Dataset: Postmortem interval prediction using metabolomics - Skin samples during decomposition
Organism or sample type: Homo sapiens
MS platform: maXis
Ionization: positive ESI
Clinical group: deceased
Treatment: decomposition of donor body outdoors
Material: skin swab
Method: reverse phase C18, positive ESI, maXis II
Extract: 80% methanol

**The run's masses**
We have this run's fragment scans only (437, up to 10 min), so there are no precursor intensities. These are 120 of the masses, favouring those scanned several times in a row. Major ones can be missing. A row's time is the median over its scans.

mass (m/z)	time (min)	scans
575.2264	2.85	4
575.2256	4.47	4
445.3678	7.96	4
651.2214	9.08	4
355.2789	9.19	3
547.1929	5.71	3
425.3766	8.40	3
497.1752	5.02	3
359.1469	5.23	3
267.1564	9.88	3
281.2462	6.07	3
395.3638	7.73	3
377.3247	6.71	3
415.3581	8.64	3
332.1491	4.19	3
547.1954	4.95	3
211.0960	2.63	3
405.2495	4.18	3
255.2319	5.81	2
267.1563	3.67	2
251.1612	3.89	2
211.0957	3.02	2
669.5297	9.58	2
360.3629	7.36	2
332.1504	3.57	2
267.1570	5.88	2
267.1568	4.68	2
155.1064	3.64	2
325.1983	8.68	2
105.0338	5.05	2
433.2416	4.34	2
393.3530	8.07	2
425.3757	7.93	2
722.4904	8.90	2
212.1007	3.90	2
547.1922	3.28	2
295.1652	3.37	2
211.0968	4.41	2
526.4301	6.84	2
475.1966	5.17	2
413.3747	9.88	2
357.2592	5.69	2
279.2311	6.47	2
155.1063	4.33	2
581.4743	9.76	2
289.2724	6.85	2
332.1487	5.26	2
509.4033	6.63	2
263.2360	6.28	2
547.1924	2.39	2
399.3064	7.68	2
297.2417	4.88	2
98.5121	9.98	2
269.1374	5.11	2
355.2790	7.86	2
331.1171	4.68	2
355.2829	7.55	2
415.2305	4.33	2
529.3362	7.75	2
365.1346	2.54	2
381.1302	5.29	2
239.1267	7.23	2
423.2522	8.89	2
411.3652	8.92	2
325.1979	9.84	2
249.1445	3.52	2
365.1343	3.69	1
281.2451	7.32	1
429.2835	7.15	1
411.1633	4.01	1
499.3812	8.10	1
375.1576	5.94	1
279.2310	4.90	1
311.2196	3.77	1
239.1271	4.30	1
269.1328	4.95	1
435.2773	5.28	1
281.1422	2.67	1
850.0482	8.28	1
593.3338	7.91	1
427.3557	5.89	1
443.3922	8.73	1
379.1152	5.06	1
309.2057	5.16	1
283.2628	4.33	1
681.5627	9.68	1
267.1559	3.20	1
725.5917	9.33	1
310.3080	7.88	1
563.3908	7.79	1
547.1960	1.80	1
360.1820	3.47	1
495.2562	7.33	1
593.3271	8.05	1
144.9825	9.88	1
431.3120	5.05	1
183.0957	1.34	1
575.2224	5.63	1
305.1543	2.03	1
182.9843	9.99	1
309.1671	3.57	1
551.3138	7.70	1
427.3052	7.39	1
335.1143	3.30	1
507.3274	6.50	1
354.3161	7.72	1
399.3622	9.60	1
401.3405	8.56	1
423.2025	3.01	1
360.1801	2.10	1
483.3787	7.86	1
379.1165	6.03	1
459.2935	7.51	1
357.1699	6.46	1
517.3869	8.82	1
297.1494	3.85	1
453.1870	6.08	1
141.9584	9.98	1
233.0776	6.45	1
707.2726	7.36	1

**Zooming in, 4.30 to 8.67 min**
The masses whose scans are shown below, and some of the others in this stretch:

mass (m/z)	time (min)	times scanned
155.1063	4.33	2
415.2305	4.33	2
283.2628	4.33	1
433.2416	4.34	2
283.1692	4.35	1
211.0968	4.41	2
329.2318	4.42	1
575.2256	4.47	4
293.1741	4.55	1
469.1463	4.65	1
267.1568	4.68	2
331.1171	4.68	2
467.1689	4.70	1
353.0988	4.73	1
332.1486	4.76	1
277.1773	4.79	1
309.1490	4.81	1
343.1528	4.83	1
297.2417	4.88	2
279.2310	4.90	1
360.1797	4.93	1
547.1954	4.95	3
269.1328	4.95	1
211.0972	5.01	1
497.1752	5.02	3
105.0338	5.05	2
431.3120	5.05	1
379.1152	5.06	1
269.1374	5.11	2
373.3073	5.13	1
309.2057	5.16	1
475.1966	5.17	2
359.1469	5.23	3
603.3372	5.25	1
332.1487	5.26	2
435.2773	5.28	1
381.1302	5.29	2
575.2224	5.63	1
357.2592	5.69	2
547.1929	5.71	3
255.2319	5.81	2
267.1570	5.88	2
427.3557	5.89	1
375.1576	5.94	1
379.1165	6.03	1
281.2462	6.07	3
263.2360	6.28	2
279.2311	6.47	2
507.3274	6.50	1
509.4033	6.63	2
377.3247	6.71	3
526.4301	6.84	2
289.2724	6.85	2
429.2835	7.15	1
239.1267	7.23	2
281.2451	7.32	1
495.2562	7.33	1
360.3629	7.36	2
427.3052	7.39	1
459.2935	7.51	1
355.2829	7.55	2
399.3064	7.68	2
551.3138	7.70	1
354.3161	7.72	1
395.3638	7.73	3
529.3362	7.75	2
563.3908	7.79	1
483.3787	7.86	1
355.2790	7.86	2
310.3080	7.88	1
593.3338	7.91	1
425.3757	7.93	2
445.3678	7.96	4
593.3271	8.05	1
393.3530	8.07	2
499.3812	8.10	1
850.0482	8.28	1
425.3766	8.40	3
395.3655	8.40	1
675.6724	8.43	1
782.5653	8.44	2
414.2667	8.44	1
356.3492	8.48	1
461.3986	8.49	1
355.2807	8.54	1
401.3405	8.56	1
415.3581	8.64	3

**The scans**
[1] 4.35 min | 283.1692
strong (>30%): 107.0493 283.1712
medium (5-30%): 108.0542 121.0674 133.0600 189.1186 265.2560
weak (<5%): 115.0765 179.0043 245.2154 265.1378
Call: Ion C19H23O2+, likely [M+H]+ of C19H22O2; structure open.
Peak formulas, by exact mass:
  107.0493: C7H7O+
  115.0765: C6H11O2+
  283.1712: C19H23O2+ (precursor)

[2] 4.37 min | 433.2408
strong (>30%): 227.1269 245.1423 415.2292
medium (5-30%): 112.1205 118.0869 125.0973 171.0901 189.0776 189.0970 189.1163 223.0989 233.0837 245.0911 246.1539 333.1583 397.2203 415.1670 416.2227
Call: Tentative composition C21H37O9+.
Peak formulas, by exact mass:
  125.0973: C8H13O+
  189.0776: C8H13O5+
  223.0989: C12H15O4+
  227.1269: C12H19O4+
  333.1583: C15H25O8+
  397.2203: C21H33O7+ (loss of 2 H2O)
  415.2292: C21H35O8+ (loss of H2O)

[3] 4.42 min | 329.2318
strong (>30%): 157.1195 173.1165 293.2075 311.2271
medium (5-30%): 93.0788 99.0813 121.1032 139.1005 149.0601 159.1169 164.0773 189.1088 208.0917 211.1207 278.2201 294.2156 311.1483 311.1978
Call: Tentative composition C18H33O5+. A better scan would help confirm this. Some main peaks are unassigned, so the spectrum may be mixed.

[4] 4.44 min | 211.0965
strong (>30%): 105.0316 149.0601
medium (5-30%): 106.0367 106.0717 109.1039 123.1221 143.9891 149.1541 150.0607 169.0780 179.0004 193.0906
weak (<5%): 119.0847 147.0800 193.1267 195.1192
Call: Likely 2-(2-Hydroxyethoxy)ethyl benzoate, O=C(OCCOCCO)c1ccccc1 (C11H14O4, [M+H]+). A better scan would help confirm this.
Peak formulas, by exact mass:
  119.0847: C9H11+ (loss of C2H4O4)
  147.0800: C10H11O+ (loss of CH2O2 + H2O)
  149.0601: C9H9O2+ (loss of C2H6O2)
Possible structures for C11H14O4 [M+H]+ (probability):
  2-(2-Hydroxyethoxy)ethyl benzoate, O=C(OCCOCCO)c1ccccc1: 0.76
  not listed: 0.24

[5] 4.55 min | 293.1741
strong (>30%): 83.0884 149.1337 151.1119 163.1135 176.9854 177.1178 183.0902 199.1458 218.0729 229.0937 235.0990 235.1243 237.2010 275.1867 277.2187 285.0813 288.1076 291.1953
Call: Tentative composition C17H25O4+. A better scan would help confirm this.

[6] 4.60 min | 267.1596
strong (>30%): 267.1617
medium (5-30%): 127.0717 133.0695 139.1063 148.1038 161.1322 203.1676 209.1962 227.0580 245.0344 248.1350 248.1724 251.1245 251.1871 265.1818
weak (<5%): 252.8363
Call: Tentative composition C15H23O4+. A better scan would help confirm this.

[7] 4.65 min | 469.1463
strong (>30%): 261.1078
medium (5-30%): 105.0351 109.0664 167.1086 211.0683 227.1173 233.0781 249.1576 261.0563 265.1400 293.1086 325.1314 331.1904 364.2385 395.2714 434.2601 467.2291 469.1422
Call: Tentative composition C23H26NaO9+. This ion alone may not settle the call.
Peak formulas, by exact mass:
  105.0351: C7H5O+
  109.0664: C7H9O+
  167.1086: C10H15O2+
  233.0781: C11H14NaO4+
  261.0563: C8H14NaO8+
  261.1078: C13H18NaO4+
  325.1314: C16H21O7+
  469.1422: C23H26NaO9+ (precursor)

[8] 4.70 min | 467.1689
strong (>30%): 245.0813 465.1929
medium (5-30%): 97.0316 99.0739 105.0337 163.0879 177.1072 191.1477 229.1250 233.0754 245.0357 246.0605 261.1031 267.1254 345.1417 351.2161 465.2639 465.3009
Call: Tentative composition C24H28NaO8+. This ion alone may not settle the call. Some main peaks are unassigned, so the spectrum may be mixed.

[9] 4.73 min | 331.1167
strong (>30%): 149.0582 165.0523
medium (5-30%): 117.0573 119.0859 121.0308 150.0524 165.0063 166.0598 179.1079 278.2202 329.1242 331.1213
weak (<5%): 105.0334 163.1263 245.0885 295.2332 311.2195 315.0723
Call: Ion C18H19O6+, likely [M+H]+ of C18H18O6; structure open. A better scan would help confirm this.
Peak formulas, by exact mass:
  105.0334: C7H5O+
  119.0859: C9H11+
  149.0582: C9H9O2+
  179.1079: C11H15O2+
  331.1213: C18H19O6+ (precursor)

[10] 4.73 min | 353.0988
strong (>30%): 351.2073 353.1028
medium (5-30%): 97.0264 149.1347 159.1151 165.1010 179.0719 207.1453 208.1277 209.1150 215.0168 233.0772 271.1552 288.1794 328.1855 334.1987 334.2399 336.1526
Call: Appears at about the same time as scan 9, and together they fit one molecule, C18H18O6, as [M+H]+ there and [M+Na]+ here. The ion is then C18H18NaO6+.

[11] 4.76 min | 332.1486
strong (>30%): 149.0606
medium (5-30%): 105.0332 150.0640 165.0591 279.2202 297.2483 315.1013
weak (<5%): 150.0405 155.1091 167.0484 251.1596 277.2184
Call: Ion C18H22NO5+, likely [M+H]+ of C18H21NO5; structure open.
Peak formulas, by exact mass:
  105.0332: C7H5O+
  149.0606: C9H9O2+
  150.0405: C4H8NO5+
  167.0484: C12H7O+

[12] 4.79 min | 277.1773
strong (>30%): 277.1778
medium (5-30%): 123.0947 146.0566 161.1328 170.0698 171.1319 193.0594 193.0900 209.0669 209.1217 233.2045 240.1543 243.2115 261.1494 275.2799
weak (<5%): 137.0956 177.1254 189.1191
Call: Tentative composition C15H26NaO3+. A better scan would help confirm this.

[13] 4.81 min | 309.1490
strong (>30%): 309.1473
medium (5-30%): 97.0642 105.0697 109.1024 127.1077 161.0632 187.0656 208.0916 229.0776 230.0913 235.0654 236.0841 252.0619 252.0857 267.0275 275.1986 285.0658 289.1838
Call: By mass alone: 109.1024 C8H13+.

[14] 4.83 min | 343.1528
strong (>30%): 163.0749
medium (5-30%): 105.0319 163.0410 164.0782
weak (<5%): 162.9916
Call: [M+H]+ of C20H22O5; best candidate, uncertain: Di(propylene glycol) dibenzoate, CC(COCC(C)OC(=O)c1ccccc1)OC(=O)c1ccccc1. A better scan would help confirm this.
Peak formulas, by exact mass:
  105.0319: C7H5O+
  163.0749: C10H11O2+
Possible structures for C20H22O5 [M+H]+ (probability):
  Di(propylene glycol) dibenzoate, CC(COCC(C)OC(=O)c1ccccc1)OC(=O)c1ccccc1: 0.59
  2-(2-benzoyloxypropoxy)propyl benzoate, CC(COC(=O)c1ccccc1)OCC(C)OC(=O)c1ccccc1: 0.09
  3-(3-benzoyloxypropoxy)propyl benzoate, O=C(OCCCOCCCOC(=O)c1ccccc1)c1ccccc1: 0.05
  not listed: 0.27

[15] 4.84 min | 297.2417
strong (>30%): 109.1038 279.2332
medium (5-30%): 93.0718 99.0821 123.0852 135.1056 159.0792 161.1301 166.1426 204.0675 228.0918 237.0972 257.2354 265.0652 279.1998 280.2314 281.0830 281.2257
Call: Ion formula C18H33O3+; adduct and structure open. Some main peaks are unassigned, so the spectrum may be mixed.

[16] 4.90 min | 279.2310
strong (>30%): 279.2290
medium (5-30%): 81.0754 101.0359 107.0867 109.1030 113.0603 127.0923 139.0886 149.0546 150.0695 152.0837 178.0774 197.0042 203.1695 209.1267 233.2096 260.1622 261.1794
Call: Tentative composition C18H31O2+. A better scan would help confirm this. Some main peaks are unassigned, so the spectrum may be mixed.

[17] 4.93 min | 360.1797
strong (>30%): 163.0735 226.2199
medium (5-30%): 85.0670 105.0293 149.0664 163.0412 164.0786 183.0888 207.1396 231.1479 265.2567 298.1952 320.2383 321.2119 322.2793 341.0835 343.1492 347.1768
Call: Tentative composition C20H26NO5+. A better scan would help confirm this. Some main peaks are unassigned, so the spectrum may be mixed.

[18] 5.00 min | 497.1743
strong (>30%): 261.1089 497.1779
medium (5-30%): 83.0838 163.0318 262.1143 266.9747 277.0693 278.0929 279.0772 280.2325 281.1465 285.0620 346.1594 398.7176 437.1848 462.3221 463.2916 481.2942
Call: Tentative composition C25H30NaO9+. A better scan would help confirm this.

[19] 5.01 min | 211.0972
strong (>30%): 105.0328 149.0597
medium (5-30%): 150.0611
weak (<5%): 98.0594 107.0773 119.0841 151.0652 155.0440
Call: Likely 2-(2-Hydroxyethoxy)ethyl benzoate, O=C(OCCOCCO)c1ccccc1 (C11H14O4, [M+H]+). Class: Benzene and substituted derivatives. A better scan would help confirm this.
Peak formulas, by exact mass:
  105.0328: C7H5O+ benzoyl
  119.0841: C9H11+ (loss of C2H4O4)
  149.0597: C9H9O2+ (loss of C2H6O2)
Possible structures for C11H14O4 [M+H]+ (probability):
  2-(2-Hydroxyethoxy)ethyl benzoate, O=C(OCCOCCO)c1ccccc1: 0.77
  not listed: 0.23

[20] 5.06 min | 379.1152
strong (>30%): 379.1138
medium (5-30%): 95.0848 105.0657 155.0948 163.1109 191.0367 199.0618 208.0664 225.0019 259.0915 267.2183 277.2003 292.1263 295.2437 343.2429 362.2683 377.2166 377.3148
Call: Tentative composition C20H20NaO6+. This ion alone may not settle the call.

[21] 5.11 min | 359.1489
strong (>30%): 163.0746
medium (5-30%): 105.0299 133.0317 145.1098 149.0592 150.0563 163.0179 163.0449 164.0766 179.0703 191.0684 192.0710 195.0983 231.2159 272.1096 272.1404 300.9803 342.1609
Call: Ion C20H23O6+, likely [M+H]+ of C20H22O6; structure open.
Peak formulas, by exact mass:
  149.0592: C9H9O2+
  163.0746: C10H11O2+
  179.0703: C10H11O3+
  191.0684: C11H11O3+
Possible structures for C20H22O6 [M+H]+ (probability):
  1-(2-benzoyloxy-3-hydroxypropoxy)propan-2-yl benzoate, CC(COCC(CO)OC(=O)c1ccccc1)OC(=O)c1ccccc1 (in silico): 0.10
  not listed: 0.90

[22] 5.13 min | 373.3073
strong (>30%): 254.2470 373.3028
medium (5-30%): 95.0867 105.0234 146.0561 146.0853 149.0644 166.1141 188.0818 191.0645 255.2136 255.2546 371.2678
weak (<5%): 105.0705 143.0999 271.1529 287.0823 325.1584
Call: [M+H]+ of C20H40N2O4; a weak lead is CCCCCCCCCCCCCC(=O)NCCN(CCO)CC(=O)O or something close to it. Class: Carboxylic acids and derivatives. A better scan would help confirm this.
Peak formulas, by exact mass:
  95.0867: C7H11+
  105.0705: C8H9+
  254.2470: C16H32NO+
  255.2136: C19H27+
  373.3028: C20H41N2O4+ (precursor)

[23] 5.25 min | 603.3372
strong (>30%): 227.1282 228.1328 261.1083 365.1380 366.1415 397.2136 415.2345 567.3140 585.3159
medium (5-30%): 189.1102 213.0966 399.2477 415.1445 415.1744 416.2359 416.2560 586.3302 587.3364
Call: Ion formula C30H51O12+; adduct and structure open. A better scan would help confirm this. Some main peaks are unassigned, so the spectrum may be mixed.

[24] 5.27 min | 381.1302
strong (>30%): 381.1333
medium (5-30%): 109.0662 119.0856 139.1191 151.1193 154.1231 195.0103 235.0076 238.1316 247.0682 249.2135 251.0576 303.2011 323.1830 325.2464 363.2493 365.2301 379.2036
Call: Appears at about the same time as scan 21, and together they fit one molecule, C20H22O6, as [M+H]+ there and [M+Na]+ here. So this ion is probably C20H22NaO6+.

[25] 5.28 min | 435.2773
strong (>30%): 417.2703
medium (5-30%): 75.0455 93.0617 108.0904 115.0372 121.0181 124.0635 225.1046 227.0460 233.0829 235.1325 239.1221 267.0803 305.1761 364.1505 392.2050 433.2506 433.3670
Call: Neutral losses: H2O to 417.2703. By mass alone: 75.0455 C3H7O2+.

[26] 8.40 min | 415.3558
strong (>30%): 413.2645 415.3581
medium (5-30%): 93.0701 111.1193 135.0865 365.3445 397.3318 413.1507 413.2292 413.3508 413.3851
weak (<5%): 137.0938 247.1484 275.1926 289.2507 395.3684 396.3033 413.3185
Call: Tentative composition C28H47O2+. A better scan would help confirm this.

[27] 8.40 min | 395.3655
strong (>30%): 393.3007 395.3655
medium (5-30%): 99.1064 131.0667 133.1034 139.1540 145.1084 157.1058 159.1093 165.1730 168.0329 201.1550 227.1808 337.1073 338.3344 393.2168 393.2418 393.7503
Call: Tentative composition C29H47+. A better scan would help confirm this.

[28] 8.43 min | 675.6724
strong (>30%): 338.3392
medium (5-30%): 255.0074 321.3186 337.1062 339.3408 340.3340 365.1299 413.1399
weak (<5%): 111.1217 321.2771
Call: Probably FA 22:1 amide, C22H43NO, as [2M+H]+. This ion alone may not settle the call.
Peak formulas, by exact mass:
  321.2771: C21H37O2+
  321.3186: C22H41O+
  338.3392: C22H44NO+

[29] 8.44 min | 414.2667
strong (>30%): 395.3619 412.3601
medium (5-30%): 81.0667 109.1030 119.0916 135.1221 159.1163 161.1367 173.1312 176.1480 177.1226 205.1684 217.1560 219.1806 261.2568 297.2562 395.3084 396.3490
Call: By mass alone: 109.1030 C8H13+.

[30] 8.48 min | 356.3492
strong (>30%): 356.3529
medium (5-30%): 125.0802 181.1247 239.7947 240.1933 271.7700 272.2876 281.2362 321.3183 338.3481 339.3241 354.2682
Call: Tentative composition C22H46NO2+.

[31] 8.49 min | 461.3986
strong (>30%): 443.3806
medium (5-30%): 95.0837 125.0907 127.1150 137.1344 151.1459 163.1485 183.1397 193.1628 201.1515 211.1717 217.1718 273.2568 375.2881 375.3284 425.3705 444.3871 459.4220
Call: Tentative composition C30H53O3+. Some main peaks are unassigned, so the spectrum may be mixed.

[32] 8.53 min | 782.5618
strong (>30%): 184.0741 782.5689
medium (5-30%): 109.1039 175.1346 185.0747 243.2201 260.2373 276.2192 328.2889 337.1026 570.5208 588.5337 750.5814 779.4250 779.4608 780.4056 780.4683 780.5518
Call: Tentatively the lipid PC 36:4 (C44H80NO8P, [M+H]+).
Peak formulas, by exact mass:
  175.1346: C9H19O3+
  260.2373: C18H30N+
  276.2192: C14H30NO4+
  782.5689: C44H81NO8P+ (precursor)

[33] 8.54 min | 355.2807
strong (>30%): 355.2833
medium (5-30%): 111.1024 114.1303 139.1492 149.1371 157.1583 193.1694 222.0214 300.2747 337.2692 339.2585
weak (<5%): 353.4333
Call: Neutral losses: H2O to 337.2692. By mass alone: 139.1492 C10H19+.

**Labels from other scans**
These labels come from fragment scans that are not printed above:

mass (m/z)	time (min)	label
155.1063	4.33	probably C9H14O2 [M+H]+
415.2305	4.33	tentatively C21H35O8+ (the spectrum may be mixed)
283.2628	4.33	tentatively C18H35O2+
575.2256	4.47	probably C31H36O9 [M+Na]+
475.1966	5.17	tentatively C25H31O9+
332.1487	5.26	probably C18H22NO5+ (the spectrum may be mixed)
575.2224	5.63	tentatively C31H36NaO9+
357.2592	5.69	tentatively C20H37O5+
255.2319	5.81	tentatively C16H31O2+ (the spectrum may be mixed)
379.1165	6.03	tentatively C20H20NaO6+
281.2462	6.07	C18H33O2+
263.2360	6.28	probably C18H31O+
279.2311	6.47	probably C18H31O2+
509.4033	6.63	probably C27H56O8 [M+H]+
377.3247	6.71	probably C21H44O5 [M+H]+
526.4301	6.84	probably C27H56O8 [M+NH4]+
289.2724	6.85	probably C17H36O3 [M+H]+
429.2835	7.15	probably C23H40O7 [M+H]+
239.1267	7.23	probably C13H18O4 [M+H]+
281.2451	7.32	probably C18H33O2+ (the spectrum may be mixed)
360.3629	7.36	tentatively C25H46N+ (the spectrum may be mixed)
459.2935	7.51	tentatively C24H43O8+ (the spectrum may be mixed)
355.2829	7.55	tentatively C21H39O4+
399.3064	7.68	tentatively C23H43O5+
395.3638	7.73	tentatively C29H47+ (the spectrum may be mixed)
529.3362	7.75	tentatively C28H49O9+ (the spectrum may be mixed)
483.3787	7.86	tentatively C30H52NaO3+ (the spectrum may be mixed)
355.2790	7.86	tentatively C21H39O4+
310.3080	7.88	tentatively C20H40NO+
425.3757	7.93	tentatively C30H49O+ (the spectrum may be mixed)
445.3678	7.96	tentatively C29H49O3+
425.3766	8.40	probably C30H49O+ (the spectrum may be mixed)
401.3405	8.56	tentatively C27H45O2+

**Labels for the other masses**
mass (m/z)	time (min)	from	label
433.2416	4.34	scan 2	tentatively C21H37O9+
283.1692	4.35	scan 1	probably C19H22O2 [M+H]+
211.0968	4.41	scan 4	likely 2-(2-Hydroxyethoxy)ethyl benzoate, C11H14O4 [M+H]+, usually a lab contaminant
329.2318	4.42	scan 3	tentatively C18H33O5+ (the spectrum may be mixed)
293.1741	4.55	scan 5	tentatively C17H25O4+
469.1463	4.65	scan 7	tentatively C23H26NaO9+
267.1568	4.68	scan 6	tentatively C15H23O4+
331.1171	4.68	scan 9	probably C18H18O6 [M+H]+
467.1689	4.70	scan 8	tentatively C24H28NaO8+ (the spectrum may be mixed)
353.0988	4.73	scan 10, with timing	probably [M+Na]+ of the molecule that gives 331.1171 (C18H18O6)
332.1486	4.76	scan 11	probably C18H21NO5 [M+H]+
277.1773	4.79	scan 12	tentatively C15H26NaO3+
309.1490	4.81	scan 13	unknown
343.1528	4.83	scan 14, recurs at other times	tentatively Di(propylene glycol) dibenzoate, C20H22O5 [M+H]+, usually a lab contaminant (perhaps background, or a peak's tail)
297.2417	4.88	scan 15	probably C18H33O3+ (the spectrum may be mixed)
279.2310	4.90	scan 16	tentatively C18H31O2+ (the spectrum may be mixed)
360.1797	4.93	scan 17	tentatively C20H26NO5+ (the spectrum may be mixed)
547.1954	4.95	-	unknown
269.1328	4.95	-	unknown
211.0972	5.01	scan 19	likely 2-(2-Hydroxyethoxy)ethyl benzoate, C11H14O4 [M+H]+, usually a lab contaminant
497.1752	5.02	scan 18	tentatively C25H30NaO9+
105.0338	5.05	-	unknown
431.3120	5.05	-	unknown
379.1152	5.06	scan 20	tentatively C20H20NaO6+
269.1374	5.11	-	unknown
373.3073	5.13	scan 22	tentatively CCCCCCCCCCCCCC(=O)NCCN(CCO)CC(=O)O or an isomer, C20H40N2O4 [M+H]+, usually a lab contaminant
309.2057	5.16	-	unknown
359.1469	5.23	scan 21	probably C20H22O6 [M+H]+
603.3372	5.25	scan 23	probably C30H51O12+ (the spectrum may be mixed)
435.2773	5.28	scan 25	unknown
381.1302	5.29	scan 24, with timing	probably [M+Na]+ of the molecule that gives 359.1469 (C20H22O6)
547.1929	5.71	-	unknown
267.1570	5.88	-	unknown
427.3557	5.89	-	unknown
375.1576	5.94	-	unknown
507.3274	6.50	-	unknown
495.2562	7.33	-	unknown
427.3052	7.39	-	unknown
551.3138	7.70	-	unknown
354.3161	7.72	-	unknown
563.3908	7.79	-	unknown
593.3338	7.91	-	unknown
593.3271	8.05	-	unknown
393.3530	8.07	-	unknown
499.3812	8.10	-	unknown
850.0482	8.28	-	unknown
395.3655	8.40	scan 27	tentatively C29H47+
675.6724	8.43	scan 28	likely FA 22:1 amide, C22H43NO [2M+H]+, usually a lab contaminant
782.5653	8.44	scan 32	tentatively PC 36:4, C44H80NO8P [M+H]+
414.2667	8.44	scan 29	unknown
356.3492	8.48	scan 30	tentatively C22H46NO2+
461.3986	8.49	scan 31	tentatively C30H53O3+ (the spectrum may be mixed)
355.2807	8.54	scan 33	unknown
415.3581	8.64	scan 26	tentatively C28H47O2+

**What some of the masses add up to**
- At 4.68 min, 2 masses probably come from one molecule, C18H18O6: 331.1171 [M+H]+ and 353.0988 [M+Na]+.
- At 5.23 min, 2 masses probably come from one molecule, C20H22O6: 359.1469 [M+H]+ and 381.1302 [M+Na]+.